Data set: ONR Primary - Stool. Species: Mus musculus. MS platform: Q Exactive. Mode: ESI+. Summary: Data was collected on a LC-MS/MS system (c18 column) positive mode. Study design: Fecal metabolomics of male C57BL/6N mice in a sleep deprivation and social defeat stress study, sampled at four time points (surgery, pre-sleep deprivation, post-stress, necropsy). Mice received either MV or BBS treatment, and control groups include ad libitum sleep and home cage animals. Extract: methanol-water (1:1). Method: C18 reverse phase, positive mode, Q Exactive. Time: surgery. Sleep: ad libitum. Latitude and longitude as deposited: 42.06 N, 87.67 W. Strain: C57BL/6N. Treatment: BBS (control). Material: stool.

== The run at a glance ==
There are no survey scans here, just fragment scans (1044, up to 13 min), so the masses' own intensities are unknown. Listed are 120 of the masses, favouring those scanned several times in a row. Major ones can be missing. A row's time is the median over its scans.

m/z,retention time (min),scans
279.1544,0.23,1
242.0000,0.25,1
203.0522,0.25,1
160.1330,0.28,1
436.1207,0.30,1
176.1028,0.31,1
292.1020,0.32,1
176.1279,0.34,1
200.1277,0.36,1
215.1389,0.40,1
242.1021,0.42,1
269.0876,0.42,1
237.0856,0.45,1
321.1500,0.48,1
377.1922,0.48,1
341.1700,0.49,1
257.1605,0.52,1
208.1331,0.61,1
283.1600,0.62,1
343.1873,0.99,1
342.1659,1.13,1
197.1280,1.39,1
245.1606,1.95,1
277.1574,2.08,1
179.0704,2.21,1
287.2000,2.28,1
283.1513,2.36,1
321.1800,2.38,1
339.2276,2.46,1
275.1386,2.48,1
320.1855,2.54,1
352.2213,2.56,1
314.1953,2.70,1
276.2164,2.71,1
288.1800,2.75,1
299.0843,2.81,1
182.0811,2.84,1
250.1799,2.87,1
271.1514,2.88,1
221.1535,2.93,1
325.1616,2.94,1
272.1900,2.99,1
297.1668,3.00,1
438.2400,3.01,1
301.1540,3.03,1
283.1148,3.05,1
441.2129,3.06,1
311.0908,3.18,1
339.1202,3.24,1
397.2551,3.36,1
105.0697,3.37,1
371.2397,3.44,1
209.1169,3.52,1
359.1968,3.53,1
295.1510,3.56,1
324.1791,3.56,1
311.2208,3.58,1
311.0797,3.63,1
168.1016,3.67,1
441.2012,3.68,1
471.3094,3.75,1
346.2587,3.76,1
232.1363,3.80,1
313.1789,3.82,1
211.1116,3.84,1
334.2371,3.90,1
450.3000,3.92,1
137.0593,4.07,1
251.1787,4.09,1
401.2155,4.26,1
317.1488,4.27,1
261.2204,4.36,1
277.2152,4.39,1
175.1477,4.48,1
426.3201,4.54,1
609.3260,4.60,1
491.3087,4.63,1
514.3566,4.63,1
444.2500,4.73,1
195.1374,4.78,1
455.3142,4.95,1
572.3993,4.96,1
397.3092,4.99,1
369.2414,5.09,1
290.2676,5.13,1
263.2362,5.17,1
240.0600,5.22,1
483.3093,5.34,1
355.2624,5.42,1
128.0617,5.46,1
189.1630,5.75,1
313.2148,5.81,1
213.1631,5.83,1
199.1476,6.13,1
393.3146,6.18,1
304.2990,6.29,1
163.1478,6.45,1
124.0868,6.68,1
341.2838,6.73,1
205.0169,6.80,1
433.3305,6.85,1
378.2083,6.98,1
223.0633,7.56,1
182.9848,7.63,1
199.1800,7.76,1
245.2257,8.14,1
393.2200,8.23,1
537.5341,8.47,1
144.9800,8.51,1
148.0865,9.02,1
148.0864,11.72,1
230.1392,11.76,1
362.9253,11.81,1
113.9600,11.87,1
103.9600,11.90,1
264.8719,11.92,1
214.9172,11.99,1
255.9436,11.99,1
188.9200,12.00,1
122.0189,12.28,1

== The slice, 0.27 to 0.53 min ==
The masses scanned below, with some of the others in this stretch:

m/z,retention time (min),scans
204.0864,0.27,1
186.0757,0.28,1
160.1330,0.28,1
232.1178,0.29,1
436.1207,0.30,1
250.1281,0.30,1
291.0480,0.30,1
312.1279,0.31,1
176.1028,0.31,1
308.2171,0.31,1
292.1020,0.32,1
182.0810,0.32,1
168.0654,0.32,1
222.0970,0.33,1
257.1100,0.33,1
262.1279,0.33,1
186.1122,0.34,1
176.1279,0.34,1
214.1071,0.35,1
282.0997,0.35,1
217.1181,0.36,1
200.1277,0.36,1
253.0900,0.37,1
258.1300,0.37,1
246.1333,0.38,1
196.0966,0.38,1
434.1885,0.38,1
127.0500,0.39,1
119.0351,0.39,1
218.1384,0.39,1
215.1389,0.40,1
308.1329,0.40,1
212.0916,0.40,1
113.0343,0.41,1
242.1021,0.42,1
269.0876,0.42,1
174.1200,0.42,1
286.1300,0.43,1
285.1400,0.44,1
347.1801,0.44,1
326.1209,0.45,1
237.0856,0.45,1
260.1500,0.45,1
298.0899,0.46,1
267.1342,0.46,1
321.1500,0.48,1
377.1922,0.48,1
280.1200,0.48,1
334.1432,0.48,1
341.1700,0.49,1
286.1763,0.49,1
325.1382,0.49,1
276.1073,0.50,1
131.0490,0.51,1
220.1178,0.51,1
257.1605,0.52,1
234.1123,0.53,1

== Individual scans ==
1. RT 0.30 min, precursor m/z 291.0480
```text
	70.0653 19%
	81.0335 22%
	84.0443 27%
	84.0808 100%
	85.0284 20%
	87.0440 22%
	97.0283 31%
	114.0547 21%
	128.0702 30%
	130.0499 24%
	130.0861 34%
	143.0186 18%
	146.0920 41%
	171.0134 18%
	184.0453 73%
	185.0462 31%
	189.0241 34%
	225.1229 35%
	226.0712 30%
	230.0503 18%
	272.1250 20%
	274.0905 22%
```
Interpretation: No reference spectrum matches. Formula: undetermined. Low-mass fragments fit 130.0861 C6H12NO2+, 130.0499 C5H8NO3+, 114.0547 C5H8NO2+, 97.0283 C5H5O2+, 87.0440 C4H7O2+, 85.0284 C4H5O2+, 84.0808 C5H10N+, 84.0443 C4H6NO+, 81.0335 C5H5O+, 70.0653 C4H8N+. Often a marker: 84.0808 (lysine or pipecolate immonium), 84.0443 (glutamate or glutamine fragment), 70.0653 (proline immonium); isomers are possible.

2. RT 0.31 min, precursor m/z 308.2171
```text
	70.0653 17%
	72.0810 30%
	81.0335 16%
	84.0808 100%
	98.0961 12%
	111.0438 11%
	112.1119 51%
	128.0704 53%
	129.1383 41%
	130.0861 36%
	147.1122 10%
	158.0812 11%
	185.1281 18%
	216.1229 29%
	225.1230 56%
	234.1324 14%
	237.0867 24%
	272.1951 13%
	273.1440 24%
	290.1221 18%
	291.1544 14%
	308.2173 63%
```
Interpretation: Ion C13H30N3O5+, likely [M+H]+ of C13H29N3O5; structure open. A better scan would help confirm this. Confidence 0.74.
Assigned peaks: 308.2173 C13H30N3O5+ precursor; 272.1951 C13H26N3O3+; 234.1324 C10H20NO5+; 216.1229 C10H18NO4+; 158.0812 C7H12NO3+; 147.1122 C6H15N2O2+; 130.0861 C6H12NO2+; 129.1383 C7H17N2+; 128.0704 C6H10NO2+; 112.1119 C7H14N+; 111.0438 C6H7O2+; 98.0961 C6H12N+; 84.0808 C5H10N+; 81.0335 C5H5O+; 72.0810 C4H10N+; 70.0653 C4H8N+

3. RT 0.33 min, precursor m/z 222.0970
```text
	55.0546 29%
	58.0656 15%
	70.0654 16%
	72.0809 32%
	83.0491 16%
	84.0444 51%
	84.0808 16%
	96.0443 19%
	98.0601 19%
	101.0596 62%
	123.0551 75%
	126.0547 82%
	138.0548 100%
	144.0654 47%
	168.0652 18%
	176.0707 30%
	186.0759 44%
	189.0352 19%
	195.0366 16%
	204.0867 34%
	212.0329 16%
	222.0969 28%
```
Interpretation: Ion C8H16NO6+, likely [M+H]+ of C8H15NO6; structure open. Confidence 0.98. Likely class: Organooxygen compounds.
Possible structures for C8H15NO6 [M+H]+ (probability): N-Acetyl-D-Mannosamine, CC(=O)NC(C=O)C(O)C(O)C(O)CO: 0.11; N-acetylglucosamine, CC(=O)NC1C(O)OC(CO)C(O)C1O: 0.10; CN(C=O)C1C(O)OC(CO)C(O)C1O: 0.07; something else: 0.72
Assigned peaks: 222.0969 C8H16NO6+ precursor; 204.0867 C8H14NO5+; 186.0759 C8H12NO4+; 168.0652 C8H10NO3+; 144.0654 C6H10NO3+; 138.0548 C7H8NO2+; 126.0547 C6H8NO2+; 101.0596 C5H9O2+; 98.0601 C5H8NO+; 96.0443 C5H6NO+; 84.0808 C5H10N+; 84.0444 C4H6NO+; 83.0491 C5H7O+; 72.0809 C4H10N+; 70.0654 C4H8N+; 58.0656 C3H8N+; 55.0546 C4H7+

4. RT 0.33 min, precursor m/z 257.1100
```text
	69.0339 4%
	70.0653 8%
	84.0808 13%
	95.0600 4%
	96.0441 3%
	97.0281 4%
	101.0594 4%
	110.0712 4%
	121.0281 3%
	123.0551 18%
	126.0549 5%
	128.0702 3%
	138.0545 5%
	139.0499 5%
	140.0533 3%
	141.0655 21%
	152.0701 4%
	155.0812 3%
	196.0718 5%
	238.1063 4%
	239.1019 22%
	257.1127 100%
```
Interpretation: Ion formula probably C11H17N2O5+. Confidence 0.78.
Assigned peaks: 257.1127 C11H17N2O5+ precursor; 239.1019 C11H15N2O4+; 196.0718 C10H12O4+•; 155.0812 C7H11N2O2+; 152.0701 C8H10NO2+; 141.0655 C6H9N2O2+; 139.0499 C6H7N2O2+; 138.0545 C7H8NO2+; 128.0702 C6H10NO2+; 126.0549 C6H8NO2+; 123.0551 C6H7N2O+; 121.0281 C7H5O2+; 101.0594 C5H9O2+; 97.0281 C5H5O2+; 96.0441 C5H6NO+; 95.0600 C5H7N2+; 84.0808 C5H10N+; 70.0653 C4H8N+; 69.0339 C4H5O+

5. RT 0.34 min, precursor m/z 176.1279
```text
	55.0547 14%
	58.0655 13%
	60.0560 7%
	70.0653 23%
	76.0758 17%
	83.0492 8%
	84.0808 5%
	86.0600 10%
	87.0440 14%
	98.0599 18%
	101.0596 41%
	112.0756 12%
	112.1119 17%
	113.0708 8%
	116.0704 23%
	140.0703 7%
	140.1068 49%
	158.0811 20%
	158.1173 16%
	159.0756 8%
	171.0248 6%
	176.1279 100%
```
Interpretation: Tentatively 5-(2-hydroxypropylamino)pentanoic acid, CC(O)CNCCCCC(=O)O (C8H17NO3, [M+H]+). Confidence 0.61.
Possible structures for C8H17NO3 [M+H]+ (probability): 5-(2-hydroxypropylamino)pentanoic acid, CC(O)CNCCCCC(=O)O: 0.61; 5-(3-hydroxypropylamino)pentanoic acid, O=C(O)CCCCNCCCO: 0.09; something else: 0.30
Assigned peaks: 176.1279 C8H18NO3+ precursor; 158.1173 C8H16NO2+; 140.1068 C8H14NO+; 116.0704 C5H10NO2+; 112.1119 C7H14N+; 112.0756 C6H10NO+; 101.0596 C5H9O2+; 98.0599 C5H8NO+; 87.0440 C4H7O2+; 86.0600 C4H8NO+; 84.0808 C5H10N+; 83.0492 C5H7O+; 76.0758 C3H10NO+; 70.0653 C4H8N+; 58.0655 C3H8N+; 55.0547 C4H7+

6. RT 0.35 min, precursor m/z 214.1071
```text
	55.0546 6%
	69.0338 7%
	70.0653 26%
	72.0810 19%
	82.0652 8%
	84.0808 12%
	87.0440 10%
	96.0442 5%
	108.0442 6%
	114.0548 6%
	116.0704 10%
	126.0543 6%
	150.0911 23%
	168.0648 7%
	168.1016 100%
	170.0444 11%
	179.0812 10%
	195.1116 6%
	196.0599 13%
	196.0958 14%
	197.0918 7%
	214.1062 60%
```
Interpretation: Ion formula C10H16NO4+; adduct and structure open. Confidence 1.00.
Assigned peaks: 214.1062 C10H16NO4+ precursor; 196.0958 C10H14NO3+; 170.0444 C7H8NO4+; 168.1016 C9H14NO2+; 168.0648 C8H10NO3+; 150.0911 C9H12NO+; 126.0543 C6H8NO2+; 116.0704 C5H10NO2+; 114.0548 C5H8NO2+; 108.0442 C6H6NO+; 96.0442 C5H6NO+; 87.0440 C4H7O2+; 84.0808 C5H10N+; 82.0652 C5H8N+; 72.0810 C4H10N+; 70.0653 C4H8N+; 69.0338 C4H5O+; 55.0546 C4H7+

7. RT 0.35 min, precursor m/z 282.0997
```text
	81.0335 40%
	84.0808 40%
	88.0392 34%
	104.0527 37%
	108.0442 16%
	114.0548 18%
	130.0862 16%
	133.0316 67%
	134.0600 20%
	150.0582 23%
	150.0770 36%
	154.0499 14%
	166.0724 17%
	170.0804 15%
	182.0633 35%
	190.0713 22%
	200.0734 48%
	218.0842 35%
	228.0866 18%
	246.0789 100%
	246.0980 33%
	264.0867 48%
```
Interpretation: Ion formula probably C10H20NO6S+. Confidence 0.59.
Assigned peaks: 246.0789 C10H16NO4S+; 228.0866 C10H14NO5+; 218.0842 C9H16NO3S+; 200.0734 C9H14NO2S+; 190.0713 C7H12NO5+; 182.0633 C9H12NOS+; 170.0804 C8H12NO3+; 154.0499 C7H8NO3+; 150.0582 C5H12NO2S+; 134.0600 C8H8NO+; 133.0316 C5H9O2S+; 130.0862 C6H12NO2+; 114.0548 C5H8NO2+; 108.0442 C6H6NO+; 104.0527 C4H10NS+; 88.0392 C3H6NO2+; 84.0808 C5H10N+; 81.0335 C5H5O+

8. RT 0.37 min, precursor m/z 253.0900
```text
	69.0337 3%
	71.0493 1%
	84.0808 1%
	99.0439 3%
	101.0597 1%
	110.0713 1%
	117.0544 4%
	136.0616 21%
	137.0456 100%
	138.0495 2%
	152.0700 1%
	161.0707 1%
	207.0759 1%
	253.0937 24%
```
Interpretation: Ion C10H13N4O4+, likely [M+H]+ of C10H12N4O4; structure open. Confidence 0.75.
Possible structures for C10H12N4O4 [M+H]+ (probability): Deoxyinosine, O=c1[nH]cnc2c1ncn2C1CC(O)C(CO)O1: 0.20; O=c1[nH]cnc2c1ncn2C1OC(CO)CC1O: 0.03; something else: 0.77
Assigned peaks: 253.0937 C10H13N4O4+ precursor; 137.0456 C5H5N4O+

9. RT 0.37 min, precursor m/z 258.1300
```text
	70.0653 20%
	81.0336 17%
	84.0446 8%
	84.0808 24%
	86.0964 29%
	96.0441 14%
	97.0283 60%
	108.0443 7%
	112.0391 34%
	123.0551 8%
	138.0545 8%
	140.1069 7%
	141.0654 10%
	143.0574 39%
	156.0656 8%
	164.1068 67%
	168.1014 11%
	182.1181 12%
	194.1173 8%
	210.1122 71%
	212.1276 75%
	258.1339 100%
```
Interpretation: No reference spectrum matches. Formula: undetermined. Low-mass fragments fit 86.0964 C5H12N+, 84.0808 C5H10N+, 70.0653 C4H8N+. Often a marker: 86.0964 (leucine or isoleucine immonium), 84.0808 (lysine or pipecolate immonium), 70.0653 (proline immonium); isomers are possible.

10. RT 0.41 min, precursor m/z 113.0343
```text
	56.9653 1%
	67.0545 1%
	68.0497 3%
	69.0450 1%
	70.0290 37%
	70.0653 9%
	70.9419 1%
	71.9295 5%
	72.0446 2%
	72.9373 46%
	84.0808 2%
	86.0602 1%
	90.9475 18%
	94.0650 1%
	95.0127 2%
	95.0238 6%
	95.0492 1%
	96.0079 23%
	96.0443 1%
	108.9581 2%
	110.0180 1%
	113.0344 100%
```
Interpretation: [M+H]+ of C4H4N2O2, probably Uracil, O=c1cc[nH]c(=O)[nH]1.

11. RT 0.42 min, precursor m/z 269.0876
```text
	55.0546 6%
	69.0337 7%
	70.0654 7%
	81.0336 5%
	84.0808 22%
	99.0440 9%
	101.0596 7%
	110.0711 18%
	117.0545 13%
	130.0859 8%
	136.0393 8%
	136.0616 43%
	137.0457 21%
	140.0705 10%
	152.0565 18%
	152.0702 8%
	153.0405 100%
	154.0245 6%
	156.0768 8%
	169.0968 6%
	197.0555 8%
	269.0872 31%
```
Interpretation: Ion C10H13N4O5+, likely [M+H]+ of C10H12N4O5; structure open. Confidence 0.96.
Assigned peaks: 269.0872 C10H13N4O5+ precursor; 197.0555 C8H9N2O4+; 169.0968 C8H13N2O2+; 156.0768 C6H10N3O2+; 154.0245 C5H4N3O3+; 153.0405 C5H5N4O2+; 152.0702 C8H10NO2+; 140.0705 C7H10NO2+; 137.0457 C5H5N4O+; 136.0393 C7H6NO2+; 117.0545 C5H9O3+; 110.0711 C5H8N3+; 101.0596 C5H9O2+; 99.0440 C5H7O2+; 84.0808 C5H10N+; 81.0336 C5H5O+; 70.0654 C4H8N+; 69.0337 C4H5O+; 55.0546 C4H7+

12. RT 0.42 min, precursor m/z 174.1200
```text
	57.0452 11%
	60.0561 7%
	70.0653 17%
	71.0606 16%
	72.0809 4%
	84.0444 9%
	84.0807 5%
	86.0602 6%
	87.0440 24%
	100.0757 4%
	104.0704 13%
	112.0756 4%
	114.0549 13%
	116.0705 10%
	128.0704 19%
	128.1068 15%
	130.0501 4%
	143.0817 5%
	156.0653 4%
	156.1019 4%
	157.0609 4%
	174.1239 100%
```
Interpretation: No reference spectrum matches. Formula: undetermined.

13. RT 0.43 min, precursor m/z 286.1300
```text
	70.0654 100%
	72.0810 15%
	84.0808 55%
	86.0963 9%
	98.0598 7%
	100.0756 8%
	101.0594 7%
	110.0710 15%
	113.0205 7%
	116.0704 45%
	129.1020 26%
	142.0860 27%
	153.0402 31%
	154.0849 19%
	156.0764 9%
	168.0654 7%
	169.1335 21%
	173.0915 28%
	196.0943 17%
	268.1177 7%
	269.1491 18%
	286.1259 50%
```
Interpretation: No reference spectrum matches. Tentative formulas, best first: C13H21ClN3O2+ 0.14. Low-mass fragments fit 169.1335 C9H17N2O+, 168.0654 C8H10NO3+, 156.0764 C6H10N3O2+, 142.0860 C7H12NO2+, 129.1020 C6H13N2O+, 116.0704 C5H10NO2+, 110.0710 C5H8N3+, 101.0594 C5H9O2+, 100.0756 C5H10NO+, 98.0598 C5H8NO+, 86.0963 C5H12N+, 84.0808 C5H10N+, 72.0810 C4H10N+, 70.0654 C4H8N+. Often a marker: 110.0710 (histidine immonium), 84.0808 (lysine or pipecolate immonium), 70.0654 (proline immonium); isomers are possible.

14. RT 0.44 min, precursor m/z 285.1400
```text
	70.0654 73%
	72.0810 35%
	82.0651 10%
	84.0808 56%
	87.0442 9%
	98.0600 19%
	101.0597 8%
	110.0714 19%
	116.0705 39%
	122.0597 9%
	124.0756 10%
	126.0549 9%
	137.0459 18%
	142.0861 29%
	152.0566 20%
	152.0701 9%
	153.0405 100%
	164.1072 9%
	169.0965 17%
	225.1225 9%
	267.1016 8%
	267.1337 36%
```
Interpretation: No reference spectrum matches. Formula: undetermined. Low-mass fragments fit 164.1072 C10H14NO+, 142.0861 C7H12NO2+, 116.0705 C5H10NO2+, 84.0808 C5H10N+, 82.0651 C5H8N+, 72.0810 C4H10N+, 70.0654 C4H8N+. Often a marker: 84.0808 (lysine or pipecolate immonium), 70.0654 (proline immonium); isomers are possible.

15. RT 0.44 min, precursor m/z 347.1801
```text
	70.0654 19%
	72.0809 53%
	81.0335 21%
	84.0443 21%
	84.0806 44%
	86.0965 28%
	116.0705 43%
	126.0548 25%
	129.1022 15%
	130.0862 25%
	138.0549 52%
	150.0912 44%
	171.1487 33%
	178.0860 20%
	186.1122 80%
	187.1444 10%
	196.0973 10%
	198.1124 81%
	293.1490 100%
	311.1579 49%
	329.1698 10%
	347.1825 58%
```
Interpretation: Ion formula probably C15H27N2O7+. A better scan would help confirm this. Confidence 0.73.
Assigned peaks: 347.1825 C15H27N2O7+ precursor; 329.1698 C15H25N2O6+; 293.1490 C15H21N2O4+; 198.1124 C10H16NO3+; 196.0973 C10H14NO3+; 187.1444 C9H19N2O2+; 186.1122 C9H16NO3+; 178.0860 C10H12NO2+; 171.1487 C9H19N2O+; 150.0912 C9H12NO+; 138.0549 C7H8NO2+; 130.0862 C6H12NO2+; 129.1022 C6H13N2O+; 126.0548 C6H8NO2+; 116.0705 C5H10NO2+; 86.0965 C5H12N+; 84.0806 C5H10N+; 84.0443 C4H6NO+; 81.0335 C5H5O+; 72.0809 C4H10N+; 70.0654 C4H8N+

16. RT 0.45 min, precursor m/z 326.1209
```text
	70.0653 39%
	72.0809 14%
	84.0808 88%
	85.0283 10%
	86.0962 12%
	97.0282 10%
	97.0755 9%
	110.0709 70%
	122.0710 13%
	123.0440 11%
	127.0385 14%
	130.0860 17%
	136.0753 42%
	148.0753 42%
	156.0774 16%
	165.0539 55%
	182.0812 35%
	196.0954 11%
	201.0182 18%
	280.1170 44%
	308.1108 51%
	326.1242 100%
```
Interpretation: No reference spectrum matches. Formula: undetermined. Losses from the precursor: H2O to 308.1108. Low-mass fragments fit 136.0753 C8H10NO+, 130.0860 C6H12NO2+, 123.0440 C7H7O2+, 122.0710 C6H8N3+, 110.0709 C5H8N3+, 97.0755 C5H9N2+, 97.0282 C5H5O2+, 86.0962 C5H12N+, 85.0283 C4H5O2+, 84.0808 C5H10N+, 72.0809 C4H10N+, 70.0653 C4H8N+. Often a marker: 136.0753 (tyrosine immonium), 110.0709 (histidine immonium), 84.0808 (lysine or pipecolate immonium); isomers are possible.

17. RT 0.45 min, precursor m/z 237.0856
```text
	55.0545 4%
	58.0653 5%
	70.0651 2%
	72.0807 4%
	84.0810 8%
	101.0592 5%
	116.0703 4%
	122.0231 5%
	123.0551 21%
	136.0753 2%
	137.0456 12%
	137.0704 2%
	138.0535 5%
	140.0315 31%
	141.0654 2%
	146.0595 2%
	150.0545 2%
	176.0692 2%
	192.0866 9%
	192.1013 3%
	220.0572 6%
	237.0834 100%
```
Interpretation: Ion formula probably C9H14N2NaO4+. Confidence 0.74.
Assigned peaks: 237.0834 C9H14N2NaO4+ precursor; 220.0572 C9H11NNaO4+; 150.0545 C8H8NO2+; 146.0595 C9H8NO+; 141.0654 C6H9N2O2+; 140.0315 C4H7NNaO3+; 137.0704 C7H9N2O+; 136.0753 C8H10NO+; 123.0551 C6H7N2O+; 122.0231 C6H4NO2+; 116.0703 C5H10NO2+; 101.0592 C5H9O2+; 84.0810 C5H10N+; 72.0807 C4H10N+; 70.0651 C4H8N+; 58.0653 C3H8N+; 55.0545 C4H7+

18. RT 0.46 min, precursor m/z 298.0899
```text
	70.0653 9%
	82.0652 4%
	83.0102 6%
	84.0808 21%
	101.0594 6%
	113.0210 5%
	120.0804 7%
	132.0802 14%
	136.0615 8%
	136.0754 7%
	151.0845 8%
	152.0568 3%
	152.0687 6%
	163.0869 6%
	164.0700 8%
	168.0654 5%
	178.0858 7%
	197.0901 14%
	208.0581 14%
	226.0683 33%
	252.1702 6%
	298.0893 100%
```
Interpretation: Ion C11H17NNaO7+, likely [M+Na]+ of C11H17NO7; structure open. A better scan would help confirm this. Confidence 0.75.
Possible structures for C11H17NO7 [M+Na]+ (probability): CC(O)=NC1C2OCC(O2)C(O)C1OC(C)C(=O)O: 0.30; CC(=O)NC1C2COC(O2)C(O)C1OC(C)C(=O)O: 0.08; C=CC(=O)N(C(C)=O)C1C(O)OC(CO)C(O)C1O: 0.05; something else: 0.57
Assigned peaks: 298.0893 C11H17NNaO7+ precursor; 226.0683 C8H13NNaO5+; 208.0581 C8H11NNaO4+; 178.0858 C10H12NO2+; 168.0654 C8H10NO3+; 164.0700 C9H10NO2+; 152.0687 C6H11NNaO2+; 136.0754 C8H10NO+; 132.0802 C9H10N+; 120.0804 C8H10N+; 113.0210 C3H6NaO3+; 101.0594 C5H9O2+; 84.0808 C5H10N+; 83.0102 C2H4NaO2+; 82.0652 C5H8N+; 70.0653 C4H8N+

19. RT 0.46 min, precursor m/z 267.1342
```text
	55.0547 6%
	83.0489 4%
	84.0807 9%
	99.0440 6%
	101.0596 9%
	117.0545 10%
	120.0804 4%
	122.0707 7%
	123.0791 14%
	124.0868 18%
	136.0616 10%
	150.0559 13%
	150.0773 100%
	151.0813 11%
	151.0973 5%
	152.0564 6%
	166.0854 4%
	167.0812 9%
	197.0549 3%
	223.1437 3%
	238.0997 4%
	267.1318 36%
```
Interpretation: Ion formula probably C13H19N2O4+. This spectrum alone may not be enough to confirm it.

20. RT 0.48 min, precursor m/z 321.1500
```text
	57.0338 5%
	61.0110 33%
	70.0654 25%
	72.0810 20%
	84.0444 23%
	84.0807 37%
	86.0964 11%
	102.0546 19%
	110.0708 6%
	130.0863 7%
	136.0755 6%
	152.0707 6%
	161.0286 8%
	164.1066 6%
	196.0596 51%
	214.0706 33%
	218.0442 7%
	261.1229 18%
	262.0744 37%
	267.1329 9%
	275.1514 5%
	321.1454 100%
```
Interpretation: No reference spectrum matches. Formula: undetermined. Low-mass fragments fit 110.0708 C5H8N3+, 102.0546 C4H8NO2+, 86.0964 C5H12N+, 84.0807 C5H10N+, 84.0444 C4H6NO+, 72.0810 C4H10N+, 70.0654 C4H8N+, 57.0338 C3H5O+. Often a marker: 86.0964 (leucine or isoleucine immonium), 84.0807 (lysine or pipecolate immonium), 84.0444 (glutamate or glutamine fragment); isomers are possible.

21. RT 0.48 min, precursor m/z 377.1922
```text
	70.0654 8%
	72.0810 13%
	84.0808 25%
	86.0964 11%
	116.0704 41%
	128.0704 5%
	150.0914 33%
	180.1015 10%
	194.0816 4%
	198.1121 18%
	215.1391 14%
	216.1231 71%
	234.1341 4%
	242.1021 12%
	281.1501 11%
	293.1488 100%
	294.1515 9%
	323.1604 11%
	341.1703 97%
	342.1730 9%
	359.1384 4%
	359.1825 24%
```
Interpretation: Ion C16H29N2O8+, likely [M+H]+ of C16H28N2O8; structure open. Confidence 0.90.
Possible structures for C16H28N2O8 [M+H]+ (probability): CC(C)C(NCC(=O)C(O)C(O)C(O)CO)C(=O)N1CCCC1C(=O)O (in silico): 0.09; CC(C)C(NCC1(O)OC(CO)C(O)C1O)C(=O)N1CCCC1C(=O)O (in silico): 0.05; something else: 0.86
Assigned peaks: 341.1703 C16H25N2O6+; 323.1604 C16H23N2O5+; 293.1488 C15H21N2O4+; 281.1501 C14H21N2O4+; 242.1021 C11H16NO5+; 234.1341 C10H20NO5+; 216.1231 C10H18NO4+; 215.1391 C10H19N2O3+; 198.1121 C10H16NO3+; 194.0816 C10H12NO3+; 180.1015 C10H14NO2+; 150.0914 C9H12NO+; 128.0704 C6H10NO2+; 116.0704 C5H10NO2+; 86.0964 C5H12N+; 84.0808 C5H10N+; 72.0810 C4H10N+; 70.0654 C4H8N+

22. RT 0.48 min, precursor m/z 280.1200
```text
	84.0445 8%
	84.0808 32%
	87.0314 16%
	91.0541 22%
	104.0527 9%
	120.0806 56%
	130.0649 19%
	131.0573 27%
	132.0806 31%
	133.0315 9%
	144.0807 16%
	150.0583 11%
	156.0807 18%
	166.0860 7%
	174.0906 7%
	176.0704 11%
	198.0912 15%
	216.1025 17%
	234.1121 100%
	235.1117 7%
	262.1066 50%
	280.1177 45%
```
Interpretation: Reads as metal adduct ion. Confidence 0.55.

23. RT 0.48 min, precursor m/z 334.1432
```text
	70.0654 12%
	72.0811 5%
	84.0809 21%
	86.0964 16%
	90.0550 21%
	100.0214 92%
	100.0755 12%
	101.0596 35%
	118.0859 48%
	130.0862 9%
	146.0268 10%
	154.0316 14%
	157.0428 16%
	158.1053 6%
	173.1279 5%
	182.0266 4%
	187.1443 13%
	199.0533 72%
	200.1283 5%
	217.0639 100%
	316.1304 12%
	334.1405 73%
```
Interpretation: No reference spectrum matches. Formula: undetermined. Low-mass fragments fit 130.0862 C6H12NO2+, 118.0859 C5H12NO2+, 101.0596 C5H9O2+, 100.0755 C5H10NO+, 90.0550 C3H8NO2+, 86.0964 C5H12N+, 84.0809 C5H10N+, 72.0811 C4H10N+, 70.0654 C4H8N+. Often a marker: 86.0964 (leucine or isoleucine immonium), 84.0809 (lysine or pipecolate immonium); isomers are possible.

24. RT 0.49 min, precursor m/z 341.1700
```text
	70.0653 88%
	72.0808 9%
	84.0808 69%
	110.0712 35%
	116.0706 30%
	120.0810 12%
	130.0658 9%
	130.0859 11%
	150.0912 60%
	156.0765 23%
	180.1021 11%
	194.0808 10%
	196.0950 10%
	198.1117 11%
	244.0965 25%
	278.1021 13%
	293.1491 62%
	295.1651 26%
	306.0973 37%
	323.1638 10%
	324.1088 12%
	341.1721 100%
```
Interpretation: Elutes with scan 21, and together they fit one molecule, C16H28N2O8, as [M+H]+ there and [M+H-2H2O]+ here. Going by this scan only: Tentatively Miridesap, O=C(O)C1CCCN1C(=O)CCCCC(=O)N1CCCC1C(=O)O (C16H24N2O6, [M+H]+). Confidence 0.56.
Possible structures for C16H24N2O6 [M+H]+ (probability): Miridesap, O=C(O)C1CCCN1C(=O)CCCCC(=O)N1CCCC1C(=O)O: 0.56; CCC(C)C(NC(=O)C1OC1C(C)=O)C(=O)N1CCCC1C(=O)O: 0.04; something else: 0.40
Assigned peaks: 341.1721 C16H25N2O6+ precursor; 295.1651 C15H23N2O4+; 293.1491 C15H21N2O4+; 278.1021 C14H16NO5+; 244.0965 C14H14NO3+; 198.1117 C10H16NO3+; 194.0808 C10H12NO3+; 180.1021 C10H14NO2+; 150.0912 C9H12NO+; 130.0859 C6H12NO2+; 130.0658 C9H8N+; 120.0810 C8H10N+; 116.0706 C5H10NO2+; 84.0808 C5H10N+; 72.0808 C4H10N+; 70.0653 C4H8N+

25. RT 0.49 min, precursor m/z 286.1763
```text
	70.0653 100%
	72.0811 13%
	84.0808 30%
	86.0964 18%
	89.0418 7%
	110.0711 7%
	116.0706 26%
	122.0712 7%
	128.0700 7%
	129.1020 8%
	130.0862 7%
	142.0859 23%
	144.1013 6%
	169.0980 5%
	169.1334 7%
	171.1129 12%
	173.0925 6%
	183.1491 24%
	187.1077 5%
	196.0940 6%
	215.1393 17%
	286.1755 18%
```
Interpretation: Ion C13H24N3O4+, likely [M+H]+ of C13H23N3O4; structure open. Confidence 0.74.
Possible structures for C13H23N3O4 [M+H]+ (probability): CCC(C)C1NC(=O)COC(=O)C(CCCN)NC1=O (in silico): 0.09; Leu-Pro-Gly, CC(C)CC(N)C(=O)N1CCCC1C(=O)NCC(=O)O: 0.08; Pro-Ile-Gly, CCC(C)C(NC(=O)C1CCCN1)C(=O)NCC(=O)O: 0.06; something else: 0.77
Assigned peaks: 286.1755 C13H24N3O4+ precursor; 215.1393 C10H19N2O3+; 187.1077 C8H15N2O3+; 183.1491 C10H19N2O+; 173.0925 C7H13N2O3+; 171.1129 C8H15N2O2+; 169.1334 C9H17N2O+; 144.1013 C7H14NO2+; 142.0859 C7H12NO2+; 130.0862 C6H12NO2+; 129.1020 C6H13N2O+; 128.0700 C6H10NO2+; 122.0712 C6H8N3+; 116.0706 C5H10NO2+; 110.0711 C5H8N3+; 86.0964 C5H12N+; 84.0808 C5H10N+; 72.0811 C4H10N+; 70.0653 C4H8N+

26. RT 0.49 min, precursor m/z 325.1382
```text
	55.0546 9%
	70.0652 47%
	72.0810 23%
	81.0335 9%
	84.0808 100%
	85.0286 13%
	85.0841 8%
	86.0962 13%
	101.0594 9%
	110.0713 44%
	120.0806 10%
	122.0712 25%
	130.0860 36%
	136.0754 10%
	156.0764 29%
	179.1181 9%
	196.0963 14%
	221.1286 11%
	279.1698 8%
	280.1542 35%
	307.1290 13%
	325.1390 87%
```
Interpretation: Ion formula probably C15H21N2O6+. A better scan would help confirm this. Confidence 0.74.
Assigned peaks: 325.1390 C15H21N2O6+ precursor; 307.1290 C15H19N2O5+; 221.1286 C12H17N2O2+; 196.0963 C10H14NO3+; 179.1181 C10H15N2O+; 136.0754 C8H10NO+; 130.0860 C6H12NO2+; 120.0806 C8H10N+; 101.0594 C5H9O2+; 86.0962 C5H12N+; 85.0286 C4H5O2+; 84.0808 C5H10N+; 81.0335 C5H5O+; 72.0810 C4H10N+; 70.0652 C4H8N+; 55.0546 C4H7+

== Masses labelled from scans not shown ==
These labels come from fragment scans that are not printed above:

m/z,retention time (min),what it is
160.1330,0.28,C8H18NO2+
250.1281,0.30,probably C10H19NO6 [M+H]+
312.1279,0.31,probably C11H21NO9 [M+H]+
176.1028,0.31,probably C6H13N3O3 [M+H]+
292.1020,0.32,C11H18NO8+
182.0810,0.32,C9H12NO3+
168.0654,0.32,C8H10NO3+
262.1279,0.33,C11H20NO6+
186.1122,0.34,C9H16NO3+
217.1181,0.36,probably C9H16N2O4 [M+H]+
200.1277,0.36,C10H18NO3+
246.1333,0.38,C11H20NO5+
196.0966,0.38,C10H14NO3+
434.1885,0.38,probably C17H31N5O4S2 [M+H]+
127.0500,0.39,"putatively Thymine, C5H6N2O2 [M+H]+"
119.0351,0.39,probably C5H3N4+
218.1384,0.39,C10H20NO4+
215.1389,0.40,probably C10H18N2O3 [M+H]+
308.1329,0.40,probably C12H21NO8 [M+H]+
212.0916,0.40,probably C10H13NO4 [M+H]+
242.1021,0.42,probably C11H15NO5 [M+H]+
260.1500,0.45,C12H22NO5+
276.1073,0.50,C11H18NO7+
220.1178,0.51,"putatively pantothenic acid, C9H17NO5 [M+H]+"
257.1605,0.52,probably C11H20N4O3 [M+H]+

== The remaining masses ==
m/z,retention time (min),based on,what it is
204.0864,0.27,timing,probably [M+H-H2O]+ of the molecule that gives 222.0970 (C8H15NO6)
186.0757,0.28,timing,probably [M+H-2H2O]+ of the molecule that gives 222.0970 (C8H15NO6)
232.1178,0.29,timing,probably [M+H-H2O]+ of the molecule that gives 250.1281 (C10H19NO6)
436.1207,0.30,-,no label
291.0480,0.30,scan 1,no label
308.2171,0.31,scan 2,probably C13H29N3O5 [M+H]+
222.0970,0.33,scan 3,probably C8H15NO6 [M+H]+
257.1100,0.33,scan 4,tentatively C11H17N2O5+
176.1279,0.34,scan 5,"tentatively 5-(2-hydroxypropylamino)pentanoic acid, C8H17NO3 [M+H]+"
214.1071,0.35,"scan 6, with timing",probably [M+H-2H2O]+ of the molecule that gives 250.1281 (C10H19NO6)
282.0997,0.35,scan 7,tentatively C10H20NO6S+
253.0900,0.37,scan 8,probably C10H12N4O4 [M+H]+
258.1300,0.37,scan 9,no label
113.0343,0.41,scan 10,"likely Uracil, C4H4N2O2 [M+H]+"
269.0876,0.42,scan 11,probably C10H12N4O5 [M+H]+
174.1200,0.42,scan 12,no label
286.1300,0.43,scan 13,no label
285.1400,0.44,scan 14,no label
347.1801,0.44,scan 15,tentatively C15H27N2O7+
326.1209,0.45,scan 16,no label
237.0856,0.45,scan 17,tentatively C9H14N2NaO4+
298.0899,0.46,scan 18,probably C11H17NO7 [M+Na]+
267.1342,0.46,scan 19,tentatively C13H19N2O4+
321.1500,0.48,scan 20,no label
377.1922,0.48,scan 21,probably C16H28N2O8 [M+H]+
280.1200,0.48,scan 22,probably a metal adduct ion
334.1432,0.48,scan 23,no label
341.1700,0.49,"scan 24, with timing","tentatively Miridesap, C16H24N2O6 [M+H]+, though it may just be [M+H-2H2O]+ of the molecule that gives 377.1922 (C16H28N2O8)"
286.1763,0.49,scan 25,probably C13H23N3O4 [M+H]+
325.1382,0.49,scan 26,tentatively C15H21N2O6+
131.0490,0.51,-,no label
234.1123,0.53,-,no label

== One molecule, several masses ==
- At 0.30 min, 3 masses probably come from one molecule, C10H19NO6: 250.1281 [M+H]+, 232.1178 [M+H-H2O]+ and 214.1071 [M+H-2H2O]+.
- At 0.33 min, 3 masses probably come from one molecule, C8H15NO6: 222.0970 [M+H]+, 204.0864 [M+H-H2O]+ and 186.0757 [M+H-2H2O]+.